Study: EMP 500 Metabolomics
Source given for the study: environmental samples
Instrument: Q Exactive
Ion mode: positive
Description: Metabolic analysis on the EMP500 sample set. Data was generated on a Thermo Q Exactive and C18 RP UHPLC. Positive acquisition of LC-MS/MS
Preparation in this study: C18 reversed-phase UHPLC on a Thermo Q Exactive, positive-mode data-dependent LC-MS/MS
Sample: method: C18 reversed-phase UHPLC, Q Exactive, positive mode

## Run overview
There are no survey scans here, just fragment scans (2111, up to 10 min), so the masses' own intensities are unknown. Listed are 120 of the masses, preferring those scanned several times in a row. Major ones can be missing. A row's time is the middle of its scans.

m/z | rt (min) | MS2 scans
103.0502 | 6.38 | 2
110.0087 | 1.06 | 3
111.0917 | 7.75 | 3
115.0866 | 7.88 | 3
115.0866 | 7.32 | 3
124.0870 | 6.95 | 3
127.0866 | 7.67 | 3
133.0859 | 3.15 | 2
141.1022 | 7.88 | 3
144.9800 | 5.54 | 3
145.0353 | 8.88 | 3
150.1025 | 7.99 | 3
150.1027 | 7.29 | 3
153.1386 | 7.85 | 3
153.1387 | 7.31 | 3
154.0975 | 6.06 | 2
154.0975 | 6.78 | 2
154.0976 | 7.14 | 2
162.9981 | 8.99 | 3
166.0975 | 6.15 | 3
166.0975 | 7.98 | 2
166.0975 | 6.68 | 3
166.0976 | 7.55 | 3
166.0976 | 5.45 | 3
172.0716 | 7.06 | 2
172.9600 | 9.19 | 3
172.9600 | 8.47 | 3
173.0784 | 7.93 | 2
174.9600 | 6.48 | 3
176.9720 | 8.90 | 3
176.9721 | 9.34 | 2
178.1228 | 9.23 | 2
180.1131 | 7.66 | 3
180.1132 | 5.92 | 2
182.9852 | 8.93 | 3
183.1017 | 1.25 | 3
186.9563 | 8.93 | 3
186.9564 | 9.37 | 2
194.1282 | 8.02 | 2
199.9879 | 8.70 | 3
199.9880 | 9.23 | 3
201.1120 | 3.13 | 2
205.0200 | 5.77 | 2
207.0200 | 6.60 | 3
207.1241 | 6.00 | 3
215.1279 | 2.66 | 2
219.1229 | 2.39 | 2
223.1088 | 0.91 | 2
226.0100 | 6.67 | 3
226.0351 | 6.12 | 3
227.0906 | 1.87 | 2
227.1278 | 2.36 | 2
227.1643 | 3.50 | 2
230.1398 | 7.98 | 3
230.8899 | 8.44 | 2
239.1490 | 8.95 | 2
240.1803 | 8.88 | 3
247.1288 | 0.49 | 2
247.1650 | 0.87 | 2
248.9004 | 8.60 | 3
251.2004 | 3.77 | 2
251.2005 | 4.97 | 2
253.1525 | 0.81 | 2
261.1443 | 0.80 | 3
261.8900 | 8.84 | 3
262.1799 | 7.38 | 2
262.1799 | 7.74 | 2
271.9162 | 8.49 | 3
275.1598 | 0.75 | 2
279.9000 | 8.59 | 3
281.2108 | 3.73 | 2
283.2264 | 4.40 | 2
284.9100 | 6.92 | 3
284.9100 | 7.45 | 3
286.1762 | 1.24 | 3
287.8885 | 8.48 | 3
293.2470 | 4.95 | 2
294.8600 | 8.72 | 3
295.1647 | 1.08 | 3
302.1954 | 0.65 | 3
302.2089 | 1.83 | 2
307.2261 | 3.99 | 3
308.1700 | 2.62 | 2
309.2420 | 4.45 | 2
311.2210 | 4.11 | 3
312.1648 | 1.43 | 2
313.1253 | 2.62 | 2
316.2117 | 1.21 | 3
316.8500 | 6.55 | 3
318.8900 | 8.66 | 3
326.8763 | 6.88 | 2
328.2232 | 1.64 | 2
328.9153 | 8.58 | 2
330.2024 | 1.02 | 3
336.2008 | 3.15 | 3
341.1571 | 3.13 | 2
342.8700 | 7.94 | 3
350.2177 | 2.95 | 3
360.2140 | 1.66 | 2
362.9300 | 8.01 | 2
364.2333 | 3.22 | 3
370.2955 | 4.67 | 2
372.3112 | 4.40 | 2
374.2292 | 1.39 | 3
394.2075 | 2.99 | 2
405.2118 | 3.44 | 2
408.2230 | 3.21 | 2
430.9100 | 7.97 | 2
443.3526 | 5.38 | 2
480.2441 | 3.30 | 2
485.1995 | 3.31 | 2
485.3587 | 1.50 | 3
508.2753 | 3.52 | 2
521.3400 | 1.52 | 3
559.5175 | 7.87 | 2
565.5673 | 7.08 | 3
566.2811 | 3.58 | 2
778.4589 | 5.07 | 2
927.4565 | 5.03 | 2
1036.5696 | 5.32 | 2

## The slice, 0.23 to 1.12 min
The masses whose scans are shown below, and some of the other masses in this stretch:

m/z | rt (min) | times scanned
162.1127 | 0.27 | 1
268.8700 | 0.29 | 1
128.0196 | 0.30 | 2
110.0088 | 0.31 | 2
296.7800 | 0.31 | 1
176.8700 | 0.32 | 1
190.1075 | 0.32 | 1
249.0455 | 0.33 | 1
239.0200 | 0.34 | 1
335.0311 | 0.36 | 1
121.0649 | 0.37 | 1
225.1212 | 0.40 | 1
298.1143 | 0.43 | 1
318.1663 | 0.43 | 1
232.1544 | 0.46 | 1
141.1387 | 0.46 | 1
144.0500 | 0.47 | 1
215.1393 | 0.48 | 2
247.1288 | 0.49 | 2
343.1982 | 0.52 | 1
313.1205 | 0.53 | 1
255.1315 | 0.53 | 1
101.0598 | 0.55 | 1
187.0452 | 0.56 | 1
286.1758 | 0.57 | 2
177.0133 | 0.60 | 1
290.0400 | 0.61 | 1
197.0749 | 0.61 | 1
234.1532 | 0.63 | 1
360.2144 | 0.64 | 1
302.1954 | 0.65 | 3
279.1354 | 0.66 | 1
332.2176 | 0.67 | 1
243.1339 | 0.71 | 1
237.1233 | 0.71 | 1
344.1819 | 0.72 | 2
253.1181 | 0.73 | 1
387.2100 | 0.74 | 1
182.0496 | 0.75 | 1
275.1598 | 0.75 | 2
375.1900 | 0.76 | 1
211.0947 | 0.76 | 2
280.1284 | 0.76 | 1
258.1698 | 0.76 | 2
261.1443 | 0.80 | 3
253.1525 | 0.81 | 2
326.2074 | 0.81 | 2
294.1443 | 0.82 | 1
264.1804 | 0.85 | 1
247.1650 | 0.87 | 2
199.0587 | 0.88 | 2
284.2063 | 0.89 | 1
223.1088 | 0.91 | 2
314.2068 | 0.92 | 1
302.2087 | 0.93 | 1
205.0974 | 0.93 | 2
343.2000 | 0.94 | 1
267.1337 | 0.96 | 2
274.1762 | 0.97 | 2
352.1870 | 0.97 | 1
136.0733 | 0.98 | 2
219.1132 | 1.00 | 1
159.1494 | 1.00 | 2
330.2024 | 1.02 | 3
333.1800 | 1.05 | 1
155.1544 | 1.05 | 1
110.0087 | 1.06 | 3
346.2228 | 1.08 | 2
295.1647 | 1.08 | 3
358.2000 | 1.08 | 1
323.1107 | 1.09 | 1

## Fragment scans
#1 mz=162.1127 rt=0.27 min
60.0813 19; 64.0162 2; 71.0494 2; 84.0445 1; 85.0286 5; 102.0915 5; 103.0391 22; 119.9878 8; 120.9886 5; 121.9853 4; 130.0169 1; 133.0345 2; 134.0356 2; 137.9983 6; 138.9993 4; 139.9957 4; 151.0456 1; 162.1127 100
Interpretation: Composition C7H16NO3+; not identified further.
Fragment ions: 60.0813: C3H10N+ (C4H6O3 lost); 71.0494: C4H7O+ (C3H9NO2 lost); 84.0445: C4H6NO+; 85.0286: C4H5O2+; 102.0915: C5H12NO+ (C2H4O2 lost); 103.0391: C4H7O3+ (C3H9N lost); 162.1127: precursor

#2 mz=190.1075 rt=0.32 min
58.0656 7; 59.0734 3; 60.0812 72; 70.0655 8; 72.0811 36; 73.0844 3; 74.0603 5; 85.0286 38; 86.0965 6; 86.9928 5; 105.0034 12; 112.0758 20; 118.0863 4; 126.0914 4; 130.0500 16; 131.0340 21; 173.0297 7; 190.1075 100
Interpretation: Composition C8H16NO4+; not identified further.
Fragment ions: 58.0656: C3H8N+ (C5H8O4 lost); 60.0812: C3H10N+ (C5H6O4 lost); 70.0655: C4H8N+ (C4H8O4 lost); 72.0811: C4H10N+ (C4H6O4 lost); 74.0603: C3H8NO+ (C5H8O3 lost); 85.0286: C4H5O2+ (C4H11NO2 lost); 86.0965: C5H12N+ (C3H4O4 lost); 112.0758: C6H10NO+ (C2H6O3 lost); 118.0863: C5H12NO2+ (C3H4O2 lost); 126.0914: C7H12NO+ (CH2O2 + H2O lost); 130.0500: C5H8NO3+ (C3H8O lost); 131.0340: C5H7O4+ (C3H9N lost); 190.1075: precursor

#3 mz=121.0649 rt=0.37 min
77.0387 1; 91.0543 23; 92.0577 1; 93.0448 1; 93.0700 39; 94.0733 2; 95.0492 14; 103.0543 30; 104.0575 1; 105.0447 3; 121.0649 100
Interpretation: Composition C8H9O+; not identified further.
Fragment ions: 91.0543: C7H7+ (CH2O lost); 93.0700: C7H9+ (CO lost); 95.0492: C6H7O+ (C2H2 lost); 103.0543: C8H7+ (H2O lost); 121.0649: precursor

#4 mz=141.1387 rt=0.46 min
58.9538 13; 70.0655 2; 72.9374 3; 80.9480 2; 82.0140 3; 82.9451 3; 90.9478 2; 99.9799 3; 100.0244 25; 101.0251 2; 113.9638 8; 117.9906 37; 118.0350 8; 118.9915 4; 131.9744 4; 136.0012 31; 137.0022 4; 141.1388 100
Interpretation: Best ion formula, uncertain: C8H17N2+. This ion alone may not settle the call. Some main peaks are unassigned, so the spectrum may be mixed.

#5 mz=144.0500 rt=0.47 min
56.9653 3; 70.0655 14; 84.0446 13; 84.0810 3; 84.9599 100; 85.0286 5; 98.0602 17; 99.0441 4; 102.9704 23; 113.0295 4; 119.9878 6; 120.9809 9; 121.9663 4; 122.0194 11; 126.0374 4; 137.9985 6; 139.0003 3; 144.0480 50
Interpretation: By mass alone: 70.0655 C4H8N+.

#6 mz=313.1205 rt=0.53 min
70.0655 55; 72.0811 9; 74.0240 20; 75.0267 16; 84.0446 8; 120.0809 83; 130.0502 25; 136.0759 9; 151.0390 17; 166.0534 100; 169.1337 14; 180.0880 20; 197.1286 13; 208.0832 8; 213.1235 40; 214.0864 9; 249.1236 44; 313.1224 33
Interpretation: By mass alone: 130.0502 C5H8NO3+, 120.0809 C8H10N+, 84.0446 C4H6NO+, 74.0240 C2H4NO2+, 72.0811 C4H10N+, 70.0655 C4H8N+. Formula candidates: C14H21N2O4S+ 0.11.

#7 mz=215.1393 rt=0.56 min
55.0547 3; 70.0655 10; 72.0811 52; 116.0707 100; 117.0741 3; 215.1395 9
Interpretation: C10H18N2O3, seen as [M+H]+. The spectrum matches Valylproline, CC(C)C(N)C(=O)N1CCCC1C(=O)O (MSI level 2). (Organic acids and derivatives > Carboxylic acids and derivatives).
Fragment ions: 55.0547: C4H7+ (C6H12N2O3 lost); 70.0655: C4H8N+ pyrrolinium (proline/pyrrolidine immonium); 72.0811: C4H10N+ valine immonium; 116.0707: C5H10NO2+ from *N1CCCC1C(=O)O; 215.1395: precursor

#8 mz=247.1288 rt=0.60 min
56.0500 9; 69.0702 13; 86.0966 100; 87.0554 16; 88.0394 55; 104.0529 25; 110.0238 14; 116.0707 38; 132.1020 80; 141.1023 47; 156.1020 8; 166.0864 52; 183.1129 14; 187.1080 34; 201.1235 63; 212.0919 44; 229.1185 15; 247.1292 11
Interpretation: aspartylleucine, C10H18N2O5, [M+H]+, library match (level 2). SMILES CC(C)CC(NC(=O)C(N)CC(=O)O)C(=O)O A positional isomer or stereoisomer could give the same spectrum. Belongs to Organic acids and derivatives > Carboxylic acids and derivatives.
Fragment ions: 56.0500: C3H6N+ (C7H13NO5 lost); 69.0702: C5H9+ (C5H10N2O5 lost); 86.0966: C5H12N+ (C5H7NO5 lost); 87.0554: C3H7N2O+ (C7H12O4 lost); 88.0394: C3H6NO2+ (C7H13NO3 lost); 110.0238: C5H4NO2+; 116.0707: C5H10NO2+ (C5H9NO3 lost); 132.1020: C6H14NO2+ (C4H5NO3 lost); 141.1023: C7H13N2O+ (C3H6O4 lost); 156.1020: C8H14NO2+ (C2H5NO3 lost); 166.0864: C9H12NO2+; 183.1129: C9H15N2O2+ (CH2O2 + H2O lost); 187.1080: C8H15N2O3+ (C2H4O2 lost); 201.1235: C9H17N2O3+ (CH2O2 lost); 212.0919: C10H14NO4+ (H2O + NH3 lost); 229.1185: C10H17N2O4+ (H2O lost); 247.1292: precursor

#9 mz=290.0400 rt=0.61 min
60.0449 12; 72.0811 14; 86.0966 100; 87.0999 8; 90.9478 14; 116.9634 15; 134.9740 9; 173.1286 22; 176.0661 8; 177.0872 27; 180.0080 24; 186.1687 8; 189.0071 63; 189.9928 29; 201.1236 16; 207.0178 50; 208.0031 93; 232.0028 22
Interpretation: By mass alone: 86.0966 C5H12N+, 72.0811 C4H10N+, 60.0449 C2H6NO+.

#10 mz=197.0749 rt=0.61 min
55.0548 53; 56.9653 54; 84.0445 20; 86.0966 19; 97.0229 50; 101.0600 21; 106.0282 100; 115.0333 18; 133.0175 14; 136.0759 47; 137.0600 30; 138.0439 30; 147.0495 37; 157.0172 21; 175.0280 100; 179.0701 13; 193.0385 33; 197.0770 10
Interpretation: By mass alone: 84.0445 C4H6NO+, 55.0548 C4H7+.

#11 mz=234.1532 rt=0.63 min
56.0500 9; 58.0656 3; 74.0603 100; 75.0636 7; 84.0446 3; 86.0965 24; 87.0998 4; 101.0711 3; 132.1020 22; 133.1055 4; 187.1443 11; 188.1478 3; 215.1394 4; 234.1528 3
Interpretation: [M+H]+ of C10H20N2O4; a weak lead is Ile-Thr, CCC(C)C(N)C(=O)NC(C(=O)O)C(C)O or something close to it. Class: Carboxylic acids and derivatives. What was isolated is the M+1 isotope of that ion.

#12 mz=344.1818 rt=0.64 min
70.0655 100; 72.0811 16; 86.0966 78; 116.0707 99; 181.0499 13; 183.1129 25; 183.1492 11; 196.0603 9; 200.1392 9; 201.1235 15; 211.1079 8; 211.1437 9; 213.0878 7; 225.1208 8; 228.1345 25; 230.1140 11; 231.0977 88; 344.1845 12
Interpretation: C15H26N3O6+; most likely C15H25N3O6 as [M+H]+. No structure assigned.
Fragment ions: 70.0655: C4H8N+; 72.0811: C4H10N+; 86.0966: C5H12N+; 116.0707: C5H10NO2+; 181.0499: C9H9O4+ (C6H17N3O2 lost); 183.1129: C9H15N2O2+ (C6H11NO4 lost); 183.1492: C10H19N2O+ (C5H7NO5 lost); 196.0603: C9H10NO4+ (C6H16N2O2 lost); 200.1392: C9H18N3O2+ (C6H8O4 lost); 201.1235: C9H17N2O3+ (C6H9NO3 lost); 211.1079: C10H15N2O3+ (C5H11NO3 lost); 211.1437: C11H19N2O2+ (C4H7NO4 lost); 213.0878: C9H13N2O4+ (C6H13NO2 lost); 228.1345: C10H18N3O3+ (C5H8O3 lost); 230.1140: C9H16N3O4+ (C6H10O2 lost); 231.0977: C9H15N2O5+ (C6H11NO lost); 344.1845: precursor
Candidates for C15H25N3O6 [M+H]+, with the chance of each: Ile-Asp-Pro, CCC(C)C(N)C(=O)NC(CC(=O)O)C(=O)N1CCCC1C(=O)O, p=49%; Leu-Asp-Pro, CC(C)CC(N)C(=O)NC(CC(=O)O)C(=O)N1CCCC1C(=O)O, p=11%; none of these, p=40%

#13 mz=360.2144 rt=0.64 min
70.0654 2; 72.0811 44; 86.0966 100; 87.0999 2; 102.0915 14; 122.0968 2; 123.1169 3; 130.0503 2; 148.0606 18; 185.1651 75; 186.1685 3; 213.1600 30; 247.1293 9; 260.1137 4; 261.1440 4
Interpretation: C16H30N3O6+; most likely C16H29N3O6 as [M+H]+. No structure assigned. Class: Polypeptides.
Fragment ions: 72.0811: C4H10N+; 86.0966: C5H12N+; 102.0915: C5H12NO+; 148.0606: C5H10NO4+; 185.1651: C10H21N2O+ (C6H9NO5 lost); 213.1600: C11H21N2O2+ (C5H9NO4 lost); 247.1293: C10H19N2O5+ (C6H11NO lost); 260.1137: C11H18NO6+ (C5H12N2 lost); 261.1440: C11H21N2O5+ (C5H9NO lost)
Candidates for C16H29N3O6 [M+H]+, with the chance of each: Ile-Val-Glu, CCC(C)C(N)C(=O)NC(C(=O)NC(CCC(=O)O)C(=O)O)C(C)C, p=48%; Leu-Val-Glu, CC(C)CC(N)C(=O)NC(C(=O)NC(CCC(=O)O)C(=O)O)C(C)C, p=6%; Val-Ile-Glu, CCC(C)C(NC(=O)C(N)C(C)C)C(=O)NC(CCC(=O)O)C(=O)O, p=4%; none of these, p=42%

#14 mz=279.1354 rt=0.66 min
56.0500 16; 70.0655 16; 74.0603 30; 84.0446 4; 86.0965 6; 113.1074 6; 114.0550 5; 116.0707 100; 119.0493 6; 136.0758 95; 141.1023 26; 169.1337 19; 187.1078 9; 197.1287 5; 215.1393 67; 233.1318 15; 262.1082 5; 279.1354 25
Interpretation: C14H18N2O4, [M+H]+: tyrosyl-proline or an isomer (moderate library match). NC(Cc1ccc(O)cc1)C(=O)N1CCCC1C(=O)O.
Fragment ions: 70.0655: C4H8N+; 84.0446: C4H6NO+ (C10H13NO3 lost); 86.0965: C5H12N+ (C9H7NO4 lost); 114.0550: C5H8NO2+ (C9H11NO2 lost); 116.0707: C5H10NO2+ (C9H9NO2 lost); 119.0493: C8H7O+ (C6H12N2O3 lost); 136.0758: C8H10NO+ (C6H9NO3 lost); 262.1082: C14H16NO4+ (NH3 lost); 279.1354: precursor

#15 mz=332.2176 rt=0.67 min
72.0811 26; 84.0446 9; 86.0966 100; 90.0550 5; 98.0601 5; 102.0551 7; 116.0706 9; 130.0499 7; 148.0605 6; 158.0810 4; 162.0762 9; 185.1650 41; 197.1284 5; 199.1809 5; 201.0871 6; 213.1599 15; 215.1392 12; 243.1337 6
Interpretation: C15H30N3O5+; most likely C15H29N3O5 as [M+H]+. No structure assigned.
Fragment ions: 72.0811: C4H10N+; 84.0446: C4H6NO+; 86.0966: C5H12N+; 90.0550: C3H8NO2+; 98.0601: C5H8NO+; 102.0551: C4H8NO2+; 116.0706: C5H10NO2+; 130.0499: C5H8NO3+; 148.0605: C5H10NO4+ (C10H20N2O lost); 158.0810: C7H12NO3+ (C8H18N2O2 lost); 162.0762: C6H12NO4+ (C9H18N2O lost); 185.1650: C10H21N2O+ (C5H9NO4 lost); 197.1284: C10H17N2O2+ (C5H13NO3 lost); 199.1809: C11H23N2O+ (C4H7NO4 lost); 201.0871: C8H13N2O4+ (C7H17NO lost); 213.1599: C11H21N2O2+ (C4H9NO3 lost); 215.1392: C10H19N2O3+ (C5H11NO2 lost); 243.1337: C11H19N2O4+ (C4H11NO lost)
Candidates for C15H29N3O5 [M+H]+, with the chance of each: Leu-Val-Thr, CC(C)CC(N)C(=O)NC(C(=O)NC(C(=O)O)C(C)O)C(C)C, p=9%; Val-Leu-Thr, CC(C)CC(NC(=O)C(N)C(C)C)C(=O)NC(C(=O)O)C(C)O, p=5%; Ile-Val-Thr, CCC(C)C(N)C(=O)NC(C(=O)NC(C(=O)O)C(C)O)C(C)C, p=4%; none of these, p=82%

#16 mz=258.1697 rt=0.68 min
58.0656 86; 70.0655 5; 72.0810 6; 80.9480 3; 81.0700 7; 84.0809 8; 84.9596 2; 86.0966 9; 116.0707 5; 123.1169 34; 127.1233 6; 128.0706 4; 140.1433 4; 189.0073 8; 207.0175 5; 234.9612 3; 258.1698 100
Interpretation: C13H24NO4+; most likely C13H23NO4 as [M+H]+. No structure assigned.
Fragment ions: 58.0656: C3H8N+; 70.0655: C4H8N+ (C9H16O4 lost); 72.0810: C4H10N+ (C9H14O4 lost); 81.0700: C6H9+ (C7H15NO4 lost); 84.0809: C5H10N+ (C8H14O4 lost); 86.0966: C5H12N+ (C8H12O4 lost); 116.0707: C5H10NO2+ (C8H14O2 lost); 123.1169: C9H15+ (C4H9NO4 lost); 128.0706: C6H10NO2+ (C7H14O2 lost); 140.1433: C9H18N+ (C4H6O4 lost); 258.1698: precursor
Candidates for C13H23NO4 [M+H]+, with the chance of each: 4-oxo-4-(2,2,6,6-tetramethylpiperidin-4-yl)oxybutanoic acid, CC1(C)CC(OC(=O)CCC(=O)O)CC(C)(C)N1, p=39%; COC(=O)CC(=O)OC1CC(C)(C)NC(C)(C)C1, p=7%; none of these, p=54%

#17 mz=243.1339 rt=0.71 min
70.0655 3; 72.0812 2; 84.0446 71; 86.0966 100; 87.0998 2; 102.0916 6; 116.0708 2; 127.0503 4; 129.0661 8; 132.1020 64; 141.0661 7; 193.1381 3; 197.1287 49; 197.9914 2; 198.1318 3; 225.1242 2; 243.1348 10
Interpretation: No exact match. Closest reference: Pyroglutamylvaline, CC(C)C(NC(=O)C1CCC(=O)N1)C(=O)O ([M+H]+ 229.1183), shifted by +14.0157 (+CH2). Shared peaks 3, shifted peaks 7. Likely C11H18N2O4, observed as [M+H]+. Most simply one more CH2 (methylated form or homolog), position undetermined. The link is tentative.
Fragment ions: 70.0655: C4H8N+ (C7H11NO4 lost); 72.0812: C4H10N+ (C7H9NO4 lost); 84.0446: C4H6NO+ (C7H13NO3 lost); 86.0966: C5H12N+ (C6H7NO4 lost); 116.0708: C5H10NO2+ (C6H9NO2 lost); 129.0661: C5H9N2O2+ (C6H10O2 lost); 132.1020: C6H14NO2+ (C5H5NO2 lost); 197.1287: C10H17N2O2+ (CH2O2 lost); 225.1242: C11H17N2O3+ (H2O lost); 243.1348: precursor

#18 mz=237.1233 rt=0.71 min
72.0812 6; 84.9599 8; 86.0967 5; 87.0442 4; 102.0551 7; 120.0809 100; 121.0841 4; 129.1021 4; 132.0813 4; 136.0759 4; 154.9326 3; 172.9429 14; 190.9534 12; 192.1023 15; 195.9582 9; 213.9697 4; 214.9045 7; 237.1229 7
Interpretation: C12H17N2O3+; most likely C12H16N2O3 as [M+H]+. No structure assigned. Class: Carboxylic acids and derivatives.
Fragment ions: 72.0812: C4H10N+ (C8H7NO3 lost); 86.0967: C5H12N+ (C7H5NO3 lost); 102.0551: C4H8NO2+ (C8H9NO lost); 120.0809: C8H10N+ (C4H7NO3 lost); 136.0759: C8H10NO+ (C4H7NO2 lost); 192.1023: C11H14NO2+ (CH3NO lost); 237.1229: precursor

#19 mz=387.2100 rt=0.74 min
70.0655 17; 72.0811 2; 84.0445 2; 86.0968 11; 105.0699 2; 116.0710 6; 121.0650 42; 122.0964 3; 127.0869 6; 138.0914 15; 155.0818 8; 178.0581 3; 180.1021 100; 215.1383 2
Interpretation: By mass alone: 116.0710 C5H10NO2+, 86.0968 C5H12N+, 70.0655 C4H8N+.

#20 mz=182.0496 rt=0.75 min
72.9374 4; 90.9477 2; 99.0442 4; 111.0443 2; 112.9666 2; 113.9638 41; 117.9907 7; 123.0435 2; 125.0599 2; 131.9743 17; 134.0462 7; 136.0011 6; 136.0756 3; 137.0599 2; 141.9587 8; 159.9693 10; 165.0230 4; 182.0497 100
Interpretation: Probably not a sample metabolite as such: iron adduct ion, FeC7H14N2+.

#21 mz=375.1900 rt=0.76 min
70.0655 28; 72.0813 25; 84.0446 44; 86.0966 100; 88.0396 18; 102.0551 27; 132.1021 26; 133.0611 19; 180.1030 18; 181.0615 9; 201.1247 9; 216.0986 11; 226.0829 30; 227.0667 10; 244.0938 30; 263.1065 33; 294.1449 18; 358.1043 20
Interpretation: C15H27N4O7+; most likely C15H26N4O7 as [M+H]+. No structure assigned.
Fragment ions: 70.0655: C4H8N+; 72.0813: C4H10N+; 84.0446: C4H6NO+; 86.0966: C5H12N+; 88.0396: C3H6NO2+; 102.0551: C4H8NO2+; 132.1021: C6H14NO2+; 133.0611: C4H9N2O3+; 180.1030: C10H14NO2+ (C5H13N3O5 lost); 181.0615: C8H9N2O3+ (C7H18N2O4 lost); 201.1247: C9H17N2O3+ (C6H10N2O4 lost); 216.0986: C8H14N3O4+ (C7H13NO3 lost); 226.0829: C9H12N3O4+ (C6H15NO3 lost); 227.0667: C9H11N2O5+ (C6H16N2O2 lost); 244.0938: C9H14N3O5+ (C6H13NO2 lost); 294.1449: C14H20N3O4+

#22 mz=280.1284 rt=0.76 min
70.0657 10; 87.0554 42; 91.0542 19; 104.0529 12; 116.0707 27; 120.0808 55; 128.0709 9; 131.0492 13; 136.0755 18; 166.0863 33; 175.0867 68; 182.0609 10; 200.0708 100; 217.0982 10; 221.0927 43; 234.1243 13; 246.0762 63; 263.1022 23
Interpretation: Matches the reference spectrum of asparaginyl-phenylalanine. Formula C13H17N3O4, ion [M+H]+, structure NC(CC(N)=O)C(=O)NC(Cc1ccccc1)C(=O)O.
Fragment ions: 87.0554: C3H7N2O+ (C10H11NO3 lost); 91.0542: C7H7+ benzyl/tropylium; 120.0808: C8H10N+ phenylalanine immonium; 128.0709: C6H10NO2+ (C7H8N2O2 lost); 131.0492: C9H7O+ (C4H11N3O3 lost); 166.0863: C9H12NO2+ from *NC(Cc1ccccc1)C(=O)O; 175.0867: C10H11N2O+ (C3H7NO3 lost); 182.0609: C12H8NO+; 200.0708: C12H10NO2+; 217.0982: C12H13N2O2+ (CH5NO2 lost); 221.0927: C11H13N2O3+ from *C(N)C(=O)NC(Cc1ccccc1)C(=O)O; 234.1243: C12H16N3O2+ (CH2O2 lost); 263.1022: C13H15N2O4+ (NH3 lost)

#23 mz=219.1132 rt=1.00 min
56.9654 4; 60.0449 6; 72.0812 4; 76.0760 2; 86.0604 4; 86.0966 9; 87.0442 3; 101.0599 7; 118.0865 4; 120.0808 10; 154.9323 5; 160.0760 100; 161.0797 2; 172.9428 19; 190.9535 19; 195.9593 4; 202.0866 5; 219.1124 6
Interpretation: [M+H]+ of C12H14N2O2; a weak lead is N-Acetylserotonin, CC(=O)NCCc1c[nH]c2ccc(O)cc12 or something close to it. Class: Indoles and derivatives.
Fragment ions: 60.0449: C2H6NO+ (C10H9NO lost); 72.0812: C4H10N+ (C8H5NO2 lost); 101.0599: C5H9O2+ (C7H6N2 lost); 120.0808: C8H10N+ (C4H5NO2 lost); 160.0760: C10H10NO+ (C2H5NO lost); 202.0866: C12H12NO2+ (NH3 lost); 219.1124: precursor
Candidates for C12H14N2O2 [M+H]+, with the chance of each: N-Acetylserotonin, CC(=O)NCCc1c[nH]c2ccc(O)cc12, p=25%; none of these, p=75%

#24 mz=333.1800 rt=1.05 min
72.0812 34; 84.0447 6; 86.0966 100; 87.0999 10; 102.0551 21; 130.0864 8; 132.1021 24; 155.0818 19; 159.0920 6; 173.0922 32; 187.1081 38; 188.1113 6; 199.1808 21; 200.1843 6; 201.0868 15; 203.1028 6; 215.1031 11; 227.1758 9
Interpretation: By mass alone: 159.0920 C10H11N2+, 102.0551 C4H8NO2+, 86.0966 C5H12N+, 84.0447 C4H6NO+, 72.0812 C4H10N+. Formula candidates: C18H25N2O4+ 0.15.

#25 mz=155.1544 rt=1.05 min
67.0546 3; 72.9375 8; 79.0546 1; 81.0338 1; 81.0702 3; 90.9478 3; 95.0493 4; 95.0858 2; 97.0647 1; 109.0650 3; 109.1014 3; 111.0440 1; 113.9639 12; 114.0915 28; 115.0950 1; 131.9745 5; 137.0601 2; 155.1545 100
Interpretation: By mass alone: 109.1014 C8H13+, 95.0858 C7H11+, 81.0702 C6H9+, 67.0546 C5H7+.

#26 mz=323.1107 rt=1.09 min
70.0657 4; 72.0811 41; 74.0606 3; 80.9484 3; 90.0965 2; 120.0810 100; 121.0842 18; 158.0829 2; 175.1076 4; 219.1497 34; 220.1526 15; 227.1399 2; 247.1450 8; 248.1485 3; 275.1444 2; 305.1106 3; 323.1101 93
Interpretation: By mass alone: 120.0810 C8H10N+, 72.0811 C4H10N+.

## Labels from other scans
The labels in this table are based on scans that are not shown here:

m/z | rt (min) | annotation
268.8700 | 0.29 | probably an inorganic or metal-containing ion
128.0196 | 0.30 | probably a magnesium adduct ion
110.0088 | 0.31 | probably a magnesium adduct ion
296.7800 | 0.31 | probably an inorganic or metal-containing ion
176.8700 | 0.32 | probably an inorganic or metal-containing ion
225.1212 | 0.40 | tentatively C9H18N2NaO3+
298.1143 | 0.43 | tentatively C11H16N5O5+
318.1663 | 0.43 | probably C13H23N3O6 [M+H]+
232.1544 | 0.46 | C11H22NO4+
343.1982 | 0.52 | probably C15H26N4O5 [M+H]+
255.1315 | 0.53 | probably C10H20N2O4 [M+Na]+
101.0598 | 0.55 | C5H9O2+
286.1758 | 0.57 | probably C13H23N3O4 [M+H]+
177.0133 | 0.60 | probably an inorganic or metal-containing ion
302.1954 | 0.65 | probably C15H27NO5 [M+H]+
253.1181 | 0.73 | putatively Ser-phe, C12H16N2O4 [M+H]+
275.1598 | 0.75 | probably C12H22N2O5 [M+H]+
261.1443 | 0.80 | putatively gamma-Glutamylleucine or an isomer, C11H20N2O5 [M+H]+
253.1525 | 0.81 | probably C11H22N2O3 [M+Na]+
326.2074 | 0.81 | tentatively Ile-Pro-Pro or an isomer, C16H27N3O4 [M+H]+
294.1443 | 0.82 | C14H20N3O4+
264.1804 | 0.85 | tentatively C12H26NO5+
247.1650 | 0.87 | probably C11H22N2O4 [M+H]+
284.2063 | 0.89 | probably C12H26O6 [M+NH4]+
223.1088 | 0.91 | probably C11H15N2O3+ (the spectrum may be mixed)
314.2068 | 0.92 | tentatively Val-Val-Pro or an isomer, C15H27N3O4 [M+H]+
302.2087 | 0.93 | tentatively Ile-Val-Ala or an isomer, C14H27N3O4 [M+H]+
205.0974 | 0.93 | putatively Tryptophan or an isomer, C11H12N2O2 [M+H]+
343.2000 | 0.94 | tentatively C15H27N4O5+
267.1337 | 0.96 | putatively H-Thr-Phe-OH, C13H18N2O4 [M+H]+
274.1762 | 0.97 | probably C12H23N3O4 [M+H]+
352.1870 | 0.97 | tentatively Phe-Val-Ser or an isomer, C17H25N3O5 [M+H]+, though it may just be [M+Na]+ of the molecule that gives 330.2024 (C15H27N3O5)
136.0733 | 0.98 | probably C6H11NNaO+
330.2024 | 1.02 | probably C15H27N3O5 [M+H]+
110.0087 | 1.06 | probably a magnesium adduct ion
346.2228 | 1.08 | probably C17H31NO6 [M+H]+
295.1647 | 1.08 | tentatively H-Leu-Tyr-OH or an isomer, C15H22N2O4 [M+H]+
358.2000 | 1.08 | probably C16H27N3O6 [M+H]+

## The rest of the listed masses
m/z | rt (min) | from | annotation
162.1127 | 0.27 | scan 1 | C7H16NO3+
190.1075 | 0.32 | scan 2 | C8H16NO4+
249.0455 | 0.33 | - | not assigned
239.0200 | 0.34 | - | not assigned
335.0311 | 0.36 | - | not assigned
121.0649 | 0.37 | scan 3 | C8H9O+
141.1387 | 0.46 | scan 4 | tentatively C8H17N2+ (the spectrum may be mixed)
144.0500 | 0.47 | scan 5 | not assigned
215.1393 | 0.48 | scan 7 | putatively Valylproline, C10H18N2O3 [M+H]+
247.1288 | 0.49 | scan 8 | putatively aspartylleucine or an isomer, C10H18N2O5 [M+H]+
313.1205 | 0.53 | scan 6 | not assigned
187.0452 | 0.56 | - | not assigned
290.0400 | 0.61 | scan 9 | not assigned
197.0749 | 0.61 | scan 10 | not assigned
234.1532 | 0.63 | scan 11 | perhaps an isotope peak of C10H21N2O4+
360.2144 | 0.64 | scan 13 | probably C16H29N3O6 [M+H]+
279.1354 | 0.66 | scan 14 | tentatively tyrosyl-proline or an isomer, C14H18N2O4 [M+H]+
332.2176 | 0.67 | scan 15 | probably C15H29N3O5 [M+H]+
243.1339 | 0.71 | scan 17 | probably C11H18N2O4 [M+H]+
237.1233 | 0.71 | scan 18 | probably C12H16N2O3 [M+H]+
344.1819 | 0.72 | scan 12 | probably C15H25N3O6 [M+H]+
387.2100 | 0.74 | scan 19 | not assigned
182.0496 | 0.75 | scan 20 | probably an iron adduct ion
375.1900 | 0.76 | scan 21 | probably C15H26N4O7 [M+H]+
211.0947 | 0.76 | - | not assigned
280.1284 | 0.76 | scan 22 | putatively asparaginyl-phenylalanine, C13H17N3O4 [M+H]+
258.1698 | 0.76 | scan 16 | probably C13H23NO4 [M+H]+
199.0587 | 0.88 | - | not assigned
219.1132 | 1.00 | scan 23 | tentatively N-Acetylserotonin or an isomer, C12H14N2O2 [M+H]+
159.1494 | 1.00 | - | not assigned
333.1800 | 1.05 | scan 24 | not assigned
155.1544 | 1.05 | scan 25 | not assigned
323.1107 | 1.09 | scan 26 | not assigned